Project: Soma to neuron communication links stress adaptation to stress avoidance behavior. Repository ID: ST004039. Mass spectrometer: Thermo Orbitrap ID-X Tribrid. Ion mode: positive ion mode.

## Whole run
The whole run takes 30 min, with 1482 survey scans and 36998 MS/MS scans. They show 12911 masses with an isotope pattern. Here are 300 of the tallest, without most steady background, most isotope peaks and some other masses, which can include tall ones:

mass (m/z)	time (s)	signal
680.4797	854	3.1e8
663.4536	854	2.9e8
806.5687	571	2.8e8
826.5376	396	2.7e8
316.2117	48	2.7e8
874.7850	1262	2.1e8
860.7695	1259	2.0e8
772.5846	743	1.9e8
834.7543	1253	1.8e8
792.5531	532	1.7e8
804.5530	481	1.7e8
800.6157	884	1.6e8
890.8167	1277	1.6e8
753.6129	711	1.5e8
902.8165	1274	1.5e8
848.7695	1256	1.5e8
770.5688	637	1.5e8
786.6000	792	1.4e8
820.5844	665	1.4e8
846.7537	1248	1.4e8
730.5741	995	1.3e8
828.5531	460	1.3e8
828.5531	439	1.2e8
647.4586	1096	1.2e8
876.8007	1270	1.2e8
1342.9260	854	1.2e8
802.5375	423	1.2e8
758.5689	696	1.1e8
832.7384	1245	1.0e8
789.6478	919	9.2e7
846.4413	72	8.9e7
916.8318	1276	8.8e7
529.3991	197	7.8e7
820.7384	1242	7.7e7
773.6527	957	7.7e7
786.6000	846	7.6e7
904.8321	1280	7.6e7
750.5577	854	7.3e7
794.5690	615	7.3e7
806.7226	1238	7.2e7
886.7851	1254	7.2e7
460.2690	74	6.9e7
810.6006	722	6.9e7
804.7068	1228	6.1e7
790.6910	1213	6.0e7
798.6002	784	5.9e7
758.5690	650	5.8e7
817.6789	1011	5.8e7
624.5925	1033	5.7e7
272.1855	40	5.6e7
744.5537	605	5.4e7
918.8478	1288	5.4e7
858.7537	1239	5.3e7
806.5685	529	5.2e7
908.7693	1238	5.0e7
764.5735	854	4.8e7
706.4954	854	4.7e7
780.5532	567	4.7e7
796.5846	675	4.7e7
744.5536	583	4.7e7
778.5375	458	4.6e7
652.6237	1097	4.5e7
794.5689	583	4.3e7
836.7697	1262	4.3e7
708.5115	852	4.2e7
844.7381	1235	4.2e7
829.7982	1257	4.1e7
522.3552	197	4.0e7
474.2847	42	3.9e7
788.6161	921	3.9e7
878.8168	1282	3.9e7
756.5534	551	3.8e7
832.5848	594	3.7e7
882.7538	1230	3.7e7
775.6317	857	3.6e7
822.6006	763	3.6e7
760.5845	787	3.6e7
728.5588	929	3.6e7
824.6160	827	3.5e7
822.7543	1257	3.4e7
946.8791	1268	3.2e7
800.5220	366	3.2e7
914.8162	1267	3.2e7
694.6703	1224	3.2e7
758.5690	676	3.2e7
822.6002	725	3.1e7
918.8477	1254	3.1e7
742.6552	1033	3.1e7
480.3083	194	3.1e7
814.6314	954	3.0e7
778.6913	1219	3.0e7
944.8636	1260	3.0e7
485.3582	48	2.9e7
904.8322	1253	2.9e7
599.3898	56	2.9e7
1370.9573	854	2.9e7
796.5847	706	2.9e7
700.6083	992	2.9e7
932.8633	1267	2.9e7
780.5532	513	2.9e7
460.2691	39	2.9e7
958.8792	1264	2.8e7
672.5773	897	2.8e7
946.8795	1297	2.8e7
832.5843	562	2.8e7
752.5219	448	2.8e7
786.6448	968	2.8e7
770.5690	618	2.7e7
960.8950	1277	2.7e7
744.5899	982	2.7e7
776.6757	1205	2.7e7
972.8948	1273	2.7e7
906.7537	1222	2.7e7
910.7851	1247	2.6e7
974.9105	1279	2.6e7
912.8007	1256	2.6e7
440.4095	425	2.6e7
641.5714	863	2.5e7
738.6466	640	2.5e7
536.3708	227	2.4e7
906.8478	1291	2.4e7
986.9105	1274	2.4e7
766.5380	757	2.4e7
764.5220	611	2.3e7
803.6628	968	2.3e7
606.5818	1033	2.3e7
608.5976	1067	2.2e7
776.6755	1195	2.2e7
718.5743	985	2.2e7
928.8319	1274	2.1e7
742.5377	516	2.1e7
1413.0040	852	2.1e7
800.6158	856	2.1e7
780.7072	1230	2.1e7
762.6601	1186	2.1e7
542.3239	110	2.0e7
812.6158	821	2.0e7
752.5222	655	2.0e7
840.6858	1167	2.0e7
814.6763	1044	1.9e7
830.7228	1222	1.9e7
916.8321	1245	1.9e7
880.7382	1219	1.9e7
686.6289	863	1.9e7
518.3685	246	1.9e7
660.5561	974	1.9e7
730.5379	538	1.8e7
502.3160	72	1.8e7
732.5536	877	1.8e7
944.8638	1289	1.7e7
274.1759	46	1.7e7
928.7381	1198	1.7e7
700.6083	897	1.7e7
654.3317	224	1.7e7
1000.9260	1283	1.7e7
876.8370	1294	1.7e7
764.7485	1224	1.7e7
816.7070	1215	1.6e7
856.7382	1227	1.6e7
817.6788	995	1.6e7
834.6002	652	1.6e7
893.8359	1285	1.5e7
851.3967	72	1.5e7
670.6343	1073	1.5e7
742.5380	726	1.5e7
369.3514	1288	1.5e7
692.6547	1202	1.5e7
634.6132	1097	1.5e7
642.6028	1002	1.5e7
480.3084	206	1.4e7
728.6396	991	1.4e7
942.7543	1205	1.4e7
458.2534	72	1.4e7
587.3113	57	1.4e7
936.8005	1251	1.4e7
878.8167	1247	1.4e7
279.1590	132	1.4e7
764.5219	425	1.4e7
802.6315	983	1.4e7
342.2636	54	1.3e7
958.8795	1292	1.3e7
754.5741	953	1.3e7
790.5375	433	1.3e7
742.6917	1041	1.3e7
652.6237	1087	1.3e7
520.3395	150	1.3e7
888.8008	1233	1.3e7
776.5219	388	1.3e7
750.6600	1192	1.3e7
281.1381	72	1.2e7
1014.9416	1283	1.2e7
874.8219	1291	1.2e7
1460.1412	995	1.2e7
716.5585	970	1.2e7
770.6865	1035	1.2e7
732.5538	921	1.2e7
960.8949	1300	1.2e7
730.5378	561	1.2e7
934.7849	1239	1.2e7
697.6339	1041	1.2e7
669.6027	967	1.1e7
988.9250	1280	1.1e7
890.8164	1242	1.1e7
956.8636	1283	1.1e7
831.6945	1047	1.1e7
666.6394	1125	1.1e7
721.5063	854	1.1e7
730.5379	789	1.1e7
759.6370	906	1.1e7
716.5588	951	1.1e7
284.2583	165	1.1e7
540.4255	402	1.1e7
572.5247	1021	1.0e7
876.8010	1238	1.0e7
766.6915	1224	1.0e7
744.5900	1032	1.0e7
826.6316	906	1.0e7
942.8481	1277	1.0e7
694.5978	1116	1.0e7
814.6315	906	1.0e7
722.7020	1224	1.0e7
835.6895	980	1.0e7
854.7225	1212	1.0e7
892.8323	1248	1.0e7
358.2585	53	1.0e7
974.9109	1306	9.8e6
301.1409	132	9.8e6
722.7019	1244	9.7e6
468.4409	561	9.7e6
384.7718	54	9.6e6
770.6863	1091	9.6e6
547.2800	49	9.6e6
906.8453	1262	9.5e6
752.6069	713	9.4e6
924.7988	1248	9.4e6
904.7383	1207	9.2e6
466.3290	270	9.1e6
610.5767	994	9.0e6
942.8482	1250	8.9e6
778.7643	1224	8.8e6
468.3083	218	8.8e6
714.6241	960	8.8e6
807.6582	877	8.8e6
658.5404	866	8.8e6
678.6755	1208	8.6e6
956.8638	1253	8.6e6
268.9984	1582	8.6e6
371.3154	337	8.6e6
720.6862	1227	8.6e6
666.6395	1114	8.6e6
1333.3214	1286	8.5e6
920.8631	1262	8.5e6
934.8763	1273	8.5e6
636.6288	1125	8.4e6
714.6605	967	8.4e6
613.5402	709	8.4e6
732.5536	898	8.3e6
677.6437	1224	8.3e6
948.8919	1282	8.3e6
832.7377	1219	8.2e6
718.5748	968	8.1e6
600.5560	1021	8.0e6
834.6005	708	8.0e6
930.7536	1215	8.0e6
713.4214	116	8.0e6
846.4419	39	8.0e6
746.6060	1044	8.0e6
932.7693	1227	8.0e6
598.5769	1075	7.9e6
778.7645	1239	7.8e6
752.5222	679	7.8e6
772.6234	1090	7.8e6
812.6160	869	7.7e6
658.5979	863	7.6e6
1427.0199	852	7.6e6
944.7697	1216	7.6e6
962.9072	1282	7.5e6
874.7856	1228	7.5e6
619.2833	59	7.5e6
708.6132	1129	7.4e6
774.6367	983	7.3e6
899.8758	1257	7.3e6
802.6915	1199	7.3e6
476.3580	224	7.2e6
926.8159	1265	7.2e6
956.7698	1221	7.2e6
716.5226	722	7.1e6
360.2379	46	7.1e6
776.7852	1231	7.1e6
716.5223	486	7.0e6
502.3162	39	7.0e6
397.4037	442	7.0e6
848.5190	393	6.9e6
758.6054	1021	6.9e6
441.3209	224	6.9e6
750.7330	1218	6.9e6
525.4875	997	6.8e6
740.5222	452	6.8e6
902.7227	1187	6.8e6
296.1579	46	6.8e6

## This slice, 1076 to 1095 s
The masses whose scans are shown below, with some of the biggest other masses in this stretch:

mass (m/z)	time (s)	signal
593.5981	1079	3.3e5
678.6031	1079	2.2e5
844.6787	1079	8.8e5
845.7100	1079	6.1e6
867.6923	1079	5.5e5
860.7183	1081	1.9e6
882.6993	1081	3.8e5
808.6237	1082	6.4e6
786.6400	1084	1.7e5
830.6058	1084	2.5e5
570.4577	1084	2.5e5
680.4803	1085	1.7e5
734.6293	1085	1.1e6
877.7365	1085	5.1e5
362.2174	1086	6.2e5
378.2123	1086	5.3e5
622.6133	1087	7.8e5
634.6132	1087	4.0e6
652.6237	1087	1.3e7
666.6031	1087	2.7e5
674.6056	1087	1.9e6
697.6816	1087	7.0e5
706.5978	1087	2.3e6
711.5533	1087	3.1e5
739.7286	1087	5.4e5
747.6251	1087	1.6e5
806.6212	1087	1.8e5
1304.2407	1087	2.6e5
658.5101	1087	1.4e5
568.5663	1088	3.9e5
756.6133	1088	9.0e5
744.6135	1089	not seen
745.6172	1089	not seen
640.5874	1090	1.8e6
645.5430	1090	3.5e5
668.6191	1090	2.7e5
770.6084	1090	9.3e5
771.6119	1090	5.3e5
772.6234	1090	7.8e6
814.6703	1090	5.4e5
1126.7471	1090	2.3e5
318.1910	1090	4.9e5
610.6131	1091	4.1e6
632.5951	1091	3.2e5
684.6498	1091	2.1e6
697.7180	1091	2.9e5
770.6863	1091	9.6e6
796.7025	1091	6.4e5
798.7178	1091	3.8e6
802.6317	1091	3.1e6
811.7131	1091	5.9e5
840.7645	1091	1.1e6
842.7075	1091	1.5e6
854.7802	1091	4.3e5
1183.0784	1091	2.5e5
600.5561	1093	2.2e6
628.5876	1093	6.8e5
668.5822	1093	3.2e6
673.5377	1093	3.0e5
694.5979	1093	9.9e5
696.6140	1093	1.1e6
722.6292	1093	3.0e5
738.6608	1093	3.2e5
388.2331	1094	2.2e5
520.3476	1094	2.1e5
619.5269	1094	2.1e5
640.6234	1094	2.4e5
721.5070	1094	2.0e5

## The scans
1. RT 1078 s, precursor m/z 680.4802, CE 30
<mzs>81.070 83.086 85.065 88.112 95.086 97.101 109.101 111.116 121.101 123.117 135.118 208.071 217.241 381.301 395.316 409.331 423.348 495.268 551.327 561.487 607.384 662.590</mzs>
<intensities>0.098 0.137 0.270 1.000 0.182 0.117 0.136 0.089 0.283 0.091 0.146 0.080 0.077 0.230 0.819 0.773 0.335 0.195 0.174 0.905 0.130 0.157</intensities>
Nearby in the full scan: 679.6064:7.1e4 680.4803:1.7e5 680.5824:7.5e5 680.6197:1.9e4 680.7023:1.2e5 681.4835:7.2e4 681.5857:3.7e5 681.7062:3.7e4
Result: The ion is C42H67NO4P+. Another ion of the same compound would help confirm this. (p = 0.97).
Assigned peaks:
- 551.327 C34H48O4P+ (loss of C8H19N)
- 423.348 C29H45NO+•
- 381.301 C26H39NO+•
- 123.117 C9H15+
- 121.101 C9H13+
- 111.116 C8H15+
- 109.101 C8H13+
- 97.101 C7H13+
- 95.086 C7H11+
- 85.065 C5H9O+
- 83.086 C6H11+
- 81.070 C6H9+

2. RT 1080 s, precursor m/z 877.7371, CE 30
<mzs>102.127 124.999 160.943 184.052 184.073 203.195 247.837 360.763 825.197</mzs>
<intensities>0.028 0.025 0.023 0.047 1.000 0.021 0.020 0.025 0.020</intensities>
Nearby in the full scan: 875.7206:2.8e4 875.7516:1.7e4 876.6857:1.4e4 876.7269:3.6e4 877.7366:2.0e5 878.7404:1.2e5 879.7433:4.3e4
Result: Tentative composition C49H102N2O8P+. (p = 0.65).
Assigned peaks:
- 184.073 C5H15NO4P+

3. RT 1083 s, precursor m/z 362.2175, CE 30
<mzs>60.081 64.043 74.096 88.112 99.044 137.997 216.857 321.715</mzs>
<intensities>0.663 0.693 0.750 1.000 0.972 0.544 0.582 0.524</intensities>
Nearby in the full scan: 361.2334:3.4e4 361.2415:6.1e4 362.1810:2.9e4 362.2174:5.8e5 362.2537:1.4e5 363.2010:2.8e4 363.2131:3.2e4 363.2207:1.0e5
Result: Tentative composition C17H32NO7+. This scan alone may not settle the call. (p = 0.70).
Assigned peaks:
- 99.044 C5H7O2+

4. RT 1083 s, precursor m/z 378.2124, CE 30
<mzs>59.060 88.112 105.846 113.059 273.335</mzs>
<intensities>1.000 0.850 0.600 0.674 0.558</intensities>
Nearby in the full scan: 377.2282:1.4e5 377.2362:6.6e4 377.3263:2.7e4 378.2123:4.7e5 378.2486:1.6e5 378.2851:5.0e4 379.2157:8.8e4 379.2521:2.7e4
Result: The ion is C17H32NO8+. This scan alone may not settle the call. Some main peaks are unassigned, so the spectrum may be mixed.

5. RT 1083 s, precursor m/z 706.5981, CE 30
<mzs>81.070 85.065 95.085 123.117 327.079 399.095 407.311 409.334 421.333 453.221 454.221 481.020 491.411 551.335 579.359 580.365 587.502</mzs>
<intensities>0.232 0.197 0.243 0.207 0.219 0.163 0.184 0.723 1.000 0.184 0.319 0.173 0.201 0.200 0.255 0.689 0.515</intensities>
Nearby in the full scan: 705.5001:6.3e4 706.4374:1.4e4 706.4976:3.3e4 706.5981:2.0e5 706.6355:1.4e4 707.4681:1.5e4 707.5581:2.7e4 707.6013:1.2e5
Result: Tentative composition C43H80NO6+.

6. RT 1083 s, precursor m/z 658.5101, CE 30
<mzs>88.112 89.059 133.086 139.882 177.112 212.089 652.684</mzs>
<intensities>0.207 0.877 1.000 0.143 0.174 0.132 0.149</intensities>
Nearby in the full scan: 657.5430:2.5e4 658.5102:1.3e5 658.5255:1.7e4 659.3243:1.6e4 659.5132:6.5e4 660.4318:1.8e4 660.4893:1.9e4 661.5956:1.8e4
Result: Tentative composition C33H72NO11+. (p = 0.63). Class: Organooxygen compounds.
Assigned peaks:
- 177.112 C8H17O4+
- 133.086 C6H13O3+
- 89.059 C4H9O2+

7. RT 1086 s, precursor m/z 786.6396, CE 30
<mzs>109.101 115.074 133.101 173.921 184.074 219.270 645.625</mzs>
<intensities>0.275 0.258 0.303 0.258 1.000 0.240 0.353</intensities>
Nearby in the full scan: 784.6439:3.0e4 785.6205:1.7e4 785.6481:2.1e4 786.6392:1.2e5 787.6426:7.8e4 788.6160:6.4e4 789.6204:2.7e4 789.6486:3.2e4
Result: The ion is best explained as C45H89NO7P+.
Assigned peaks:
- 184.074 C5H15NO4P+
- 133.101 C10H13+
- 115.074 C6H11O2+
- 109.101 C8H13+

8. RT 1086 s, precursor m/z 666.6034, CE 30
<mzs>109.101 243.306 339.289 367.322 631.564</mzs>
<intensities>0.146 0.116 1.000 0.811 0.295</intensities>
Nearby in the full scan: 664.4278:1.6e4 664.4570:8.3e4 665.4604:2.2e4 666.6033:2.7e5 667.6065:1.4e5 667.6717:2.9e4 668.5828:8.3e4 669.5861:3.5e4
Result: DG 18:1_20:1, C41H76O5, [M+NH4]+; diacylglycerol by its class-specific fragments.
Assigned peaks:
- 631.564 C41H75O4+ (loss of H2O + NH3)
- 339.289 C21H39O3+
- 109.101 C8H13+

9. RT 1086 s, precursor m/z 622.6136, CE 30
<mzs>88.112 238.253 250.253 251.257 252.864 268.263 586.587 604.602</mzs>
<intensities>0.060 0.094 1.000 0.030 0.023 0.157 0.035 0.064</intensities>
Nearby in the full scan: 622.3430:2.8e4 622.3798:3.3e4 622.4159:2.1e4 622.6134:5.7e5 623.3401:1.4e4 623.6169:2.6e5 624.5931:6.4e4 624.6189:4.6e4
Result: Ion C40H80NO3+, likely [M+H]+ of C40H79NO3; structure open. (p = 0.99). Class: Sphingolipids.
Assigned peaks:
- 604.602 C40H78NO2+ (loss of H2O)
- 268.263 C17H34NO+
- 250.253 C17H32N+
- 238.253 C16H32N+
- 88.112 C5H14N+

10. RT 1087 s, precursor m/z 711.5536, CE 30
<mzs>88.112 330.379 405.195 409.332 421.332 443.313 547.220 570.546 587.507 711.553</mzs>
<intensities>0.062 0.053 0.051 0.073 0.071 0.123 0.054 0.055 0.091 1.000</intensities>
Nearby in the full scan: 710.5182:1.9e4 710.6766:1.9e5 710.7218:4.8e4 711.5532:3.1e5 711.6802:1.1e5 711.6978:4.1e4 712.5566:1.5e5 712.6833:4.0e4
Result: Tentative composition C43H76NaO6+. Another ion of the same compound would help confirm this.

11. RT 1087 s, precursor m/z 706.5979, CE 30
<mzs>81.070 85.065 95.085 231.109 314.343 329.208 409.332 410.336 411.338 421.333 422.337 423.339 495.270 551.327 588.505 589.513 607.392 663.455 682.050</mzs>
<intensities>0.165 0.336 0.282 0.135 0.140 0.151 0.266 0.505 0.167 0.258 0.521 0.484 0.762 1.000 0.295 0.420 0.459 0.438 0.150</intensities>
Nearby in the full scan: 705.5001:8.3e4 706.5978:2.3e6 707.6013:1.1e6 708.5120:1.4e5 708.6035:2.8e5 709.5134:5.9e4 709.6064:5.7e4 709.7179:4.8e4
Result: Tentative composition C43H80NO6+. Some main peaks are unassigned, so the spectrum may be mixed.

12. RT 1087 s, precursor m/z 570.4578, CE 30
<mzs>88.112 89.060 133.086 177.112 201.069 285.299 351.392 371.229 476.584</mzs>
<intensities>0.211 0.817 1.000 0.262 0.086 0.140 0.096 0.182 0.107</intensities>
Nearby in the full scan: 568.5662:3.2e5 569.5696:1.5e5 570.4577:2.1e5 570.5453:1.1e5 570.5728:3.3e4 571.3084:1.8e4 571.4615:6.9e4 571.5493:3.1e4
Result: The ion is C29H64NO9+. (p = 0.97). Class: Organooxygen compounds.
Assigned peaks:
- 177.112 C8H17O4+
- 133.086 C6H13O3+
- 89.060 C4H9O2+

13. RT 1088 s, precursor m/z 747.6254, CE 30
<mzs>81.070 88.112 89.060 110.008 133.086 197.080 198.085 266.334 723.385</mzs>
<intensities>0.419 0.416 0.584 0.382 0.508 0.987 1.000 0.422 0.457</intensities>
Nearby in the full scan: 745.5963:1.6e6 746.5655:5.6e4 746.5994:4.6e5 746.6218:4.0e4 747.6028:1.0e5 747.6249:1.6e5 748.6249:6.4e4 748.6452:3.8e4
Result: Tentative composition C45H83N2O6+. Another ion of the same compound would help confirm this. (p = 0.52).
Assigned peaks:
- 197.080 C10H13O4+
- 110.008 CH4NO5+
- 88.112 C5H14N+
- 81.070 C6H9+

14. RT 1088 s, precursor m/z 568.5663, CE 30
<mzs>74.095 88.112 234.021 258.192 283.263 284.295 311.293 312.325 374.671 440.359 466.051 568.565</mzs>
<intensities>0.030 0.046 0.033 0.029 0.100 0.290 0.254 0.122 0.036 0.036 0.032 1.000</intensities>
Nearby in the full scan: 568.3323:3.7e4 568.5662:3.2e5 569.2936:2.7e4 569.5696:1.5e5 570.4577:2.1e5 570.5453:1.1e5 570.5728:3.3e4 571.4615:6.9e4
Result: The ion is C36H74NO3+. (p = 0.99). Class: Fatty Acyls.
Assigned peaks:
- 568.565 C36H74NO3+ precursor
- 312.325 C20H42NO+
- 311.293 C20H39O2+
- 284.295 C18H38NO+
- 283.263 C18H35O2+

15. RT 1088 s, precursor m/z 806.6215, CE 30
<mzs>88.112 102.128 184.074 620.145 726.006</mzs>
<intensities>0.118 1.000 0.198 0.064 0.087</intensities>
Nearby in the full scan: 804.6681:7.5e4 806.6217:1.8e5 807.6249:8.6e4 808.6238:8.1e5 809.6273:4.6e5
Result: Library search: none. Formula: undetermined. By mass alone: 102.128 C6H16N+, 88.112 C5H14N+.

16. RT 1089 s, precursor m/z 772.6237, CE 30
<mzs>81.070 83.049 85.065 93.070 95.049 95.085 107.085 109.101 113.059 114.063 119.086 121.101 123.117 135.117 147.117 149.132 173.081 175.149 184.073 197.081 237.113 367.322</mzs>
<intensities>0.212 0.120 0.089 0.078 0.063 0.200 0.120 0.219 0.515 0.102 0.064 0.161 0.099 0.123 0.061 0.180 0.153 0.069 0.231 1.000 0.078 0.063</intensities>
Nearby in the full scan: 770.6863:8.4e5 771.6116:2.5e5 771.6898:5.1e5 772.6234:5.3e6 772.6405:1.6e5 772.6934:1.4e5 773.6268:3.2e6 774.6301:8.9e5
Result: Tentative composition C44H87NO7P+. This scan alone may not settle the call. (p = 0.74).
Assigned peaks:
- 237.113 C13H17O4+
- 197.081 C10H13O4+
- 184.073 C5H15NO4P+
- 175.149 C13H19+
- 173.081 C8H13O4+
- 149.132 C11H17+
- 147.117 C11H15+
- 135.117 C10H15+
- 123.117 C9H15+
- 121.101 C9H13+
- 119.086 C9H11+
- 113.059 C6H9O2+
- 109.101 C8H13+
- 107.085 C8H11+
- 95.085 C7H11+
- 95.049 C6H7O+
- 93.070 C7H9+
- 85.065 C5H9O+
- 83.049 C5H7O+
- 81.070 C6H9+

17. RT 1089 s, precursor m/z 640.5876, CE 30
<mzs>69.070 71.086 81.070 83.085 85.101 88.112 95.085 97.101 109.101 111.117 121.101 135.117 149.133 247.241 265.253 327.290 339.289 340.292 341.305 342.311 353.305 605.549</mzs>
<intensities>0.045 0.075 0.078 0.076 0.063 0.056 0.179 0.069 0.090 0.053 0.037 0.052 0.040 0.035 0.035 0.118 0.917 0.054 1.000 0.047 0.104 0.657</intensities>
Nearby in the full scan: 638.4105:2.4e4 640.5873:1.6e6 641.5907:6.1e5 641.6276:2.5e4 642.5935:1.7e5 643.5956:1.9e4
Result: The fragments point to diacylglycerol: DG 18:0_18:1, C39H74O5, [M+NH4]+. Chain lengths come from the fragments; sn-positions and double-bond positions are open.
Assigned peaks:
- 605.549 C39H73O4+ (loss of H2O + NH3)
- 353.305 C22H41O3+
- 341.305 C21H41O3+
- 339.289 C21H39O3+
- 135.117 C10H15+
- 111.117 C8H15+
- 109.101 C8H13+
- 97.101 C7H13+
- 95.085 C7H11+
- 88.112 C5H14N+
- 85.101 C6H13+
- 83.085 C6H11+
- 81.070 C6H9+
- 71.086 C5H11+
- 69.070 C5H9+

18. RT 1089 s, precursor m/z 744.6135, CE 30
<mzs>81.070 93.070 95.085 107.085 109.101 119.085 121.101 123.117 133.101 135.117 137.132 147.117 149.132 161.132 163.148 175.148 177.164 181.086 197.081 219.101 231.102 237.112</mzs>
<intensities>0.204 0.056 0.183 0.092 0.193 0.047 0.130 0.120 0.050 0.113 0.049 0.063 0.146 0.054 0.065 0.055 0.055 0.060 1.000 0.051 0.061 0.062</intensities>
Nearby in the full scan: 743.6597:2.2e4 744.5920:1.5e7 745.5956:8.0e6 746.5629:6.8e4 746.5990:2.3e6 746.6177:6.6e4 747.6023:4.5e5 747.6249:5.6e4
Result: Ion C46H82NO6+, likely [M+NH4]+ of C46H78O6; structure open. (p = 0.89).
Assigned peaks:
- 237.112 C13H17O4+
- 231.102 C14H15O3+
- 219.101 C13H15O3+
- 197.081 C10H13O4+
- 181.086 C10H13O3+
- 177.164 C13H21+
- 175.148 C13H19+
- 163.148 C12H19+
- 161.132 C12H17+
- 149.132 C11H17+
- 147.117 C11H15+
- 137.132 C10H17+
- 135.117 C10H15+
- 133.101 C10H13+
- 123.117 C9H15+
- 121.101 C9H13+
- 119.085 C9H11+
- 109.101 C8H13+
- 107.085 C8H11+
- 95.085 C7H11+
- 93.070 C7H9+
- 81.070 C6H9+

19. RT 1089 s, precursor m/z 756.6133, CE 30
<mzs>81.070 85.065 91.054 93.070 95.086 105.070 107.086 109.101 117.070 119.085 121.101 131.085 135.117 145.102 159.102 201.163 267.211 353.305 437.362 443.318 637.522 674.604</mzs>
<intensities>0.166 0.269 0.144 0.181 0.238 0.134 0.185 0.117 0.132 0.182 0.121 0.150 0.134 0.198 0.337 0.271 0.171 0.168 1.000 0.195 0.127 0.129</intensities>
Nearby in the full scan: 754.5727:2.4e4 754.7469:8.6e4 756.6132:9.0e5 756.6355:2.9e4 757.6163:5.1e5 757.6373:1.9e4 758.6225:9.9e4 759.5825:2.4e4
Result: Tentative composition C47H82NO6+.
Assigned peaks:
- 637.522 C45H67NO+•
- 437.362 C27H49O4+
- 353.305 C22H41O3+
- 267.211 C20H27+
- 201.163 C15H21+
- 159.102 C8H15O3+
- 145.102 C11H13+
- 135.117 C10H15+
- 131.085 C10H11+
- 121.101 C9H13+
- 119.085 C9H11+
- 117.070 C9H9+
- 109.101 C8H13+
- 107.086 C8H11+
- 105.070 C8H9+
- 95.086 C7H11+
- 93.070 C7H9+
- 91.054 C7H7+
- 85.065 C5H9O+
- 81.070 C6H9+

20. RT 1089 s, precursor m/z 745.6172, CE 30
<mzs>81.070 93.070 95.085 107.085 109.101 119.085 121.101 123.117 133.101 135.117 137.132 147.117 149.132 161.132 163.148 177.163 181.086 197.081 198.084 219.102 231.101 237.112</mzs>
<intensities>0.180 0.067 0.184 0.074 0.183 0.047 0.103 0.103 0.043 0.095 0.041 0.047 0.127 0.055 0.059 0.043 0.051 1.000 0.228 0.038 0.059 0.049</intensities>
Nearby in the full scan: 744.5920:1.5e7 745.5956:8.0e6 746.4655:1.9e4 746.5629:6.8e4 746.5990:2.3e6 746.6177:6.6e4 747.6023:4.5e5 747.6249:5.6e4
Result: Ion C46H82NO6+, likely [M+NH4]+ of C46H78O6; structure open. The selected precursor is its M+1 isotope peak. (p = 0.79)

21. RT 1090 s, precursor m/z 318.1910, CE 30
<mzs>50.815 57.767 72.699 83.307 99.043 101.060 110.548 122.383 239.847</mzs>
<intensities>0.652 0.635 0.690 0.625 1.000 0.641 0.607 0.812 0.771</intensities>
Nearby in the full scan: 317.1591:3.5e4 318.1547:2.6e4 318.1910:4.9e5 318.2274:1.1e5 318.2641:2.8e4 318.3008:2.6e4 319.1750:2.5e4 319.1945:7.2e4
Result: The ion is C15H28NO6+. Some main peaks are unassigned, so the spectrum may be mixed.

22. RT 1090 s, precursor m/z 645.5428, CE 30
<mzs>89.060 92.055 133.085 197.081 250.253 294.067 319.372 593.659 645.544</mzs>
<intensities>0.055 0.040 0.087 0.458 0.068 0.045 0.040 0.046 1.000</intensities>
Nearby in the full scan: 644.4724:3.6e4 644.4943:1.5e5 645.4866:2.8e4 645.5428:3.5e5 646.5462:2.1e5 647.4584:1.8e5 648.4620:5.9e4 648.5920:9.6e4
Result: Comes out with scan 17, and together they fit one molecule, C39H74O5, as [M+NH4]+ there and [M+Na]+ here. So this ion is probably C39H74NaO5+.
Assigned peaks:
- 645.544 C39H74NaO5+ precursor
- 197.081 C10H13O4+

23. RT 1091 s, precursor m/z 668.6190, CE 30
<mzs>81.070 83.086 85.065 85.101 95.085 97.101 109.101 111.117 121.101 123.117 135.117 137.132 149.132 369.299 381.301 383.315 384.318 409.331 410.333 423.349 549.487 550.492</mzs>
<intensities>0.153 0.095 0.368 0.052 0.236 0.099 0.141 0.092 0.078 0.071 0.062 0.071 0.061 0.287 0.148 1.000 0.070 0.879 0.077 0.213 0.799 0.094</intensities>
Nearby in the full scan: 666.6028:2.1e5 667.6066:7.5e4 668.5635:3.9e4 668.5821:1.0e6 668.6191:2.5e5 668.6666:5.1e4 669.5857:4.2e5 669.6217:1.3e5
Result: Tentative composition C41H82NO5+. The spectrum may be mixed.
Assigned peaks:
- 383.315 C23H43O4+
- 369.299 C22H41O4+
- 149.132 C11H17+
- 137.132 C10H17+
- 135.117 C10H15+
- 123.117 C9H15+
- 121.101 C9H13+
- 111.117 C8H15+
- 109.101 C8H13+
- 97.101 C7H13+
- 95.085 C7H11+
- 85.101 C6H13+
- 85.065 C5H9O+
- 83.086 C6H11+
- 81.070 C6H9+

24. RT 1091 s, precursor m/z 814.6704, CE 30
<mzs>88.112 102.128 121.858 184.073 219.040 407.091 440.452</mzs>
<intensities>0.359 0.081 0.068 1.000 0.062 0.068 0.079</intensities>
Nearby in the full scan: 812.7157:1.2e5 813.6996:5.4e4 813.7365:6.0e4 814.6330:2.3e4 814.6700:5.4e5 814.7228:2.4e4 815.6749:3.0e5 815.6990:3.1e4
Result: The ion is best explained as C47H93NO7P+.
Assigned peaks:
- 184.073 C5H15NO4P+
- 102.128 C6H16N+
- 88.112 C5H14N+

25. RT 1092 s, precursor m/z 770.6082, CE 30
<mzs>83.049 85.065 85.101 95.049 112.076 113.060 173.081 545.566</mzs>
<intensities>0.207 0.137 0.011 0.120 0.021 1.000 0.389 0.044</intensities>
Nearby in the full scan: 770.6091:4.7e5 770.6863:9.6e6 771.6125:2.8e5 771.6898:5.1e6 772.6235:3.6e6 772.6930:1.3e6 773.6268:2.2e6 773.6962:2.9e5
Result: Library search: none. Formula: undetermined. By mass alone: 173.081 C8H13O4+, 113.060 C6H9O2+, 95.049 C6H7O+, 85.065 C5H9O+, 83.049 C5H7O+. The spectrum may be mixed.

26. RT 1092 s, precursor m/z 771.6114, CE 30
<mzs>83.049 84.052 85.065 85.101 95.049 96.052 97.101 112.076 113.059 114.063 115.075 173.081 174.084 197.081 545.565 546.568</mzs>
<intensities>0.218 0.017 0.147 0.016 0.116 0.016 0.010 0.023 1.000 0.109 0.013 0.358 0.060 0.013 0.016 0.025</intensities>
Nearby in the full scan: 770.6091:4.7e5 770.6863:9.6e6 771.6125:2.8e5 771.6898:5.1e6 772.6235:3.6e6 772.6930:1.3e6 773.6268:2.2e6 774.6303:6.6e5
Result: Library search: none. Formula: undetermined. By mass alone: 173.081 C8H13O4+, 113.059 C6H9O2+, 95.049 C6H7O+, 85.065 C5H9O+, 83.049 C5H7O+. The spectrum may be mixed.

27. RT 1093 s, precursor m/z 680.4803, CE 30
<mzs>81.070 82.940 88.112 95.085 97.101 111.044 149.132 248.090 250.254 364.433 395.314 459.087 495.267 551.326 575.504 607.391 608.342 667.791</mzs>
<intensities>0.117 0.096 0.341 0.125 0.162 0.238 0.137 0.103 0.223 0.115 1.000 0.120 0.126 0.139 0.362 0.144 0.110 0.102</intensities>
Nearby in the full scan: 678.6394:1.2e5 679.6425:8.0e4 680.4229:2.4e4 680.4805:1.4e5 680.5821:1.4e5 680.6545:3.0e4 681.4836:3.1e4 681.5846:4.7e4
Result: The ion is C42H67NO4P+. Another ion of the same compound would help confirm this. The spectrum may be mixed.

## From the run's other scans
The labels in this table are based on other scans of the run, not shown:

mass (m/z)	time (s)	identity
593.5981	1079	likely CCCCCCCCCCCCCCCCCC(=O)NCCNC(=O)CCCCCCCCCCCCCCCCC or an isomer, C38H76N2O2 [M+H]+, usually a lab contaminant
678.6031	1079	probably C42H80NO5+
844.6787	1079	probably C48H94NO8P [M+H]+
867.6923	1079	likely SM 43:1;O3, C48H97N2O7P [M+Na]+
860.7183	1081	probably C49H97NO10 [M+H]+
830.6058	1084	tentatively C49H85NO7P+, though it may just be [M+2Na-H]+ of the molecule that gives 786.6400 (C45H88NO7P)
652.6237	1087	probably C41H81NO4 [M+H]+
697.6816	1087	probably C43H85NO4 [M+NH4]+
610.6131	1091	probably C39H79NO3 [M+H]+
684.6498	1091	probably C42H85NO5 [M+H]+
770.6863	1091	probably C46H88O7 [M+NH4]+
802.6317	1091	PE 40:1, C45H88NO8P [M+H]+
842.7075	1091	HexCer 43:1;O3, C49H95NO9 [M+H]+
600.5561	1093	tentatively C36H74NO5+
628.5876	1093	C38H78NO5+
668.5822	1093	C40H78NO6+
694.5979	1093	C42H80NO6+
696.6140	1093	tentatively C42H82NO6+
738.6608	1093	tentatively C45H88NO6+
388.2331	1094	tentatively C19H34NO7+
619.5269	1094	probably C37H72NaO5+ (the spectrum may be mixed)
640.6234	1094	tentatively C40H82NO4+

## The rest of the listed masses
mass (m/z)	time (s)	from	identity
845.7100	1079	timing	probably [M+H]+ of the molecule that gives 867.6923 (likely SM 43:1;O3)
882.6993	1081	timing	probably [M+Na]+ of the molecule that gives 860.7183 (C49H97NO10)
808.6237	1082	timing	probably [M+Na]+ of the molecule that gives 786.6400 (C45H88NO7P)
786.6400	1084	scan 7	C45H89NO7P+, which with 808.6237 fits [M+H]+ of C45H88NO7P
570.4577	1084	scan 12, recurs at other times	C29H64NO9+ (perhaps background, or a peak's tail)
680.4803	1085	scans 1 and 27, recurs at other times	probably C42H67NO4P+ (perhaps background, or a peak's tail)
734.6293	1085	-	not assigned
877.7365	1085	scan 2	tentatively C49H102N2O8P+
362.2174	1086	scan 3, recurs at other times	tentatively C17H32NO7+ (perhaps background, or a peak's tail)
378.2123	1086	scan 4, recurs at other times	probably C17H32NO8+ (the spectrum may be mixed) (perhaps background, or a peak's tail)
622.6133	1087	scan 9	probably C40H79NO3 [M+H]+
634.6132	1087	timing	probably [M+H-H2O]+ of the molecule that gives 652.6237 (C41H81NO4)
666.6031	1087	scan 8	DG 18:1_20:1, C41H76O5 [M+NH4]+
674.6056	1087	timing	probably [M+Na]+ of the molecule that gives 652.6237 (C41H81NO4)
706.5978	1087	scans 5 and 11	tentatively C43H80NO6+
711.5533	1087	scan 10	tentatively C43H76NaO6+
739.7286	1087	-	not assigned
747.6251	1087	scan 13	tentatively C45H83N2O6+
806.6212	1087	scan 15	not assigned
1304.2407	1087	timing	probably [2M+H]+ of the molecule that gives 652.6237 (C41H81NO4)
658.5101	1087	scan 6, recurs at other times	tentatively C33H72NO11+ (perhaps background, or a peak's tail)
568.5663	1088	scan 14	C36H74NO3+
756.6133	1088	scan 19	tentatively C47H82NO6+
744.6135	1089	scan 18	probably C46H78O6 [M+NH4]+ (not in the survey scan, so doubtful)
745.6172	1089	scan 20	perhaps an isotope peak of C46H82NO6+ (not in the survey scan, so doubtful)
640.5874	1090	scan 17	DG 18:0_18:1, C39H74O5 [M+NH4]+
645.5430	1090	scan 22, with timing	probably [M+Na]+ of the molecule that gives 640.5874 (DG 18:0_18:1)
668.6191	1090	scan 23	tentatively C41H82NO5+ (the spectrum may be mixed)
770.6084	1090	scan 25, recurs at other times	not assigned (perhaps background, or a peak's tail)
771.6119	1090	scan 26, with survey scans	probably an isotope peak of 770.6084
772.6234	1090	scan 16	tentatively C44H87NO7P+
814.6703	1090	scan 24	C47H93NO7P+
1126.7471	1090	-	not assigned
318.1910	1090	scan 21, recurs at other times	probably C15H28NO6+ (the spectrum may be mixed) (perhaps background, or a peak's tail)
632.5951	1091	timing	probably [M+Na]+ of the molecule that gives 610.6131 (C39H79NO3)
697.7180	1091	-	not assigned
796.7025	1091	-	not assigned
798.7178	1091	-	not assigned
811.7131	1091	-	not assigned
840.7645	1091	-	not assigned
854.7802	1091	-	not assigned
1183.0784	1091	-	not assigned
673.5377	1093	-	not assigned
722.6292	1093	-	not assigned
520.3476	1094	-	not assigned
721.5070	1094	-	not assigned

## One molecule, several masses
- At 1079 s, 2 masses probably come from one molecule, likely SM 43:1;O3 (C48H97N2O7P): 867.6923 [M+Na]+ and 845.7100 [M+H]+.
- At 1081 s, 2 masses probably come from one molecule, C49H97NO10: 860.7183 [M+H]+ and 882.6993 [M+Na]+.
- At 1084 s, 2 masses probably come from one molecule, C45H88NO7P: 786.6400 [M+H]+ and 808.6237 [M+Na]+.
- At 1087 s, 4 masses probably come from one molecule, C41H81NO4: 652.6237 [M+H]+, 674.6056 [M+Na]+, 634.6132 [M+H-H2O]+ and 1304.2407 [2M+H]+.
- At 1090 s, 2 masses probably come from one molecule, DG 18:0_18:1 (C39H74O5): 640.5874 [M+NH4]+ and 645.5430 [M+Na]+.
- At 1091 s, 2 masses probably come from one molecule, C39H79NO3: 610.6131 [M+H]+ and 632.5951 [M+Na]+.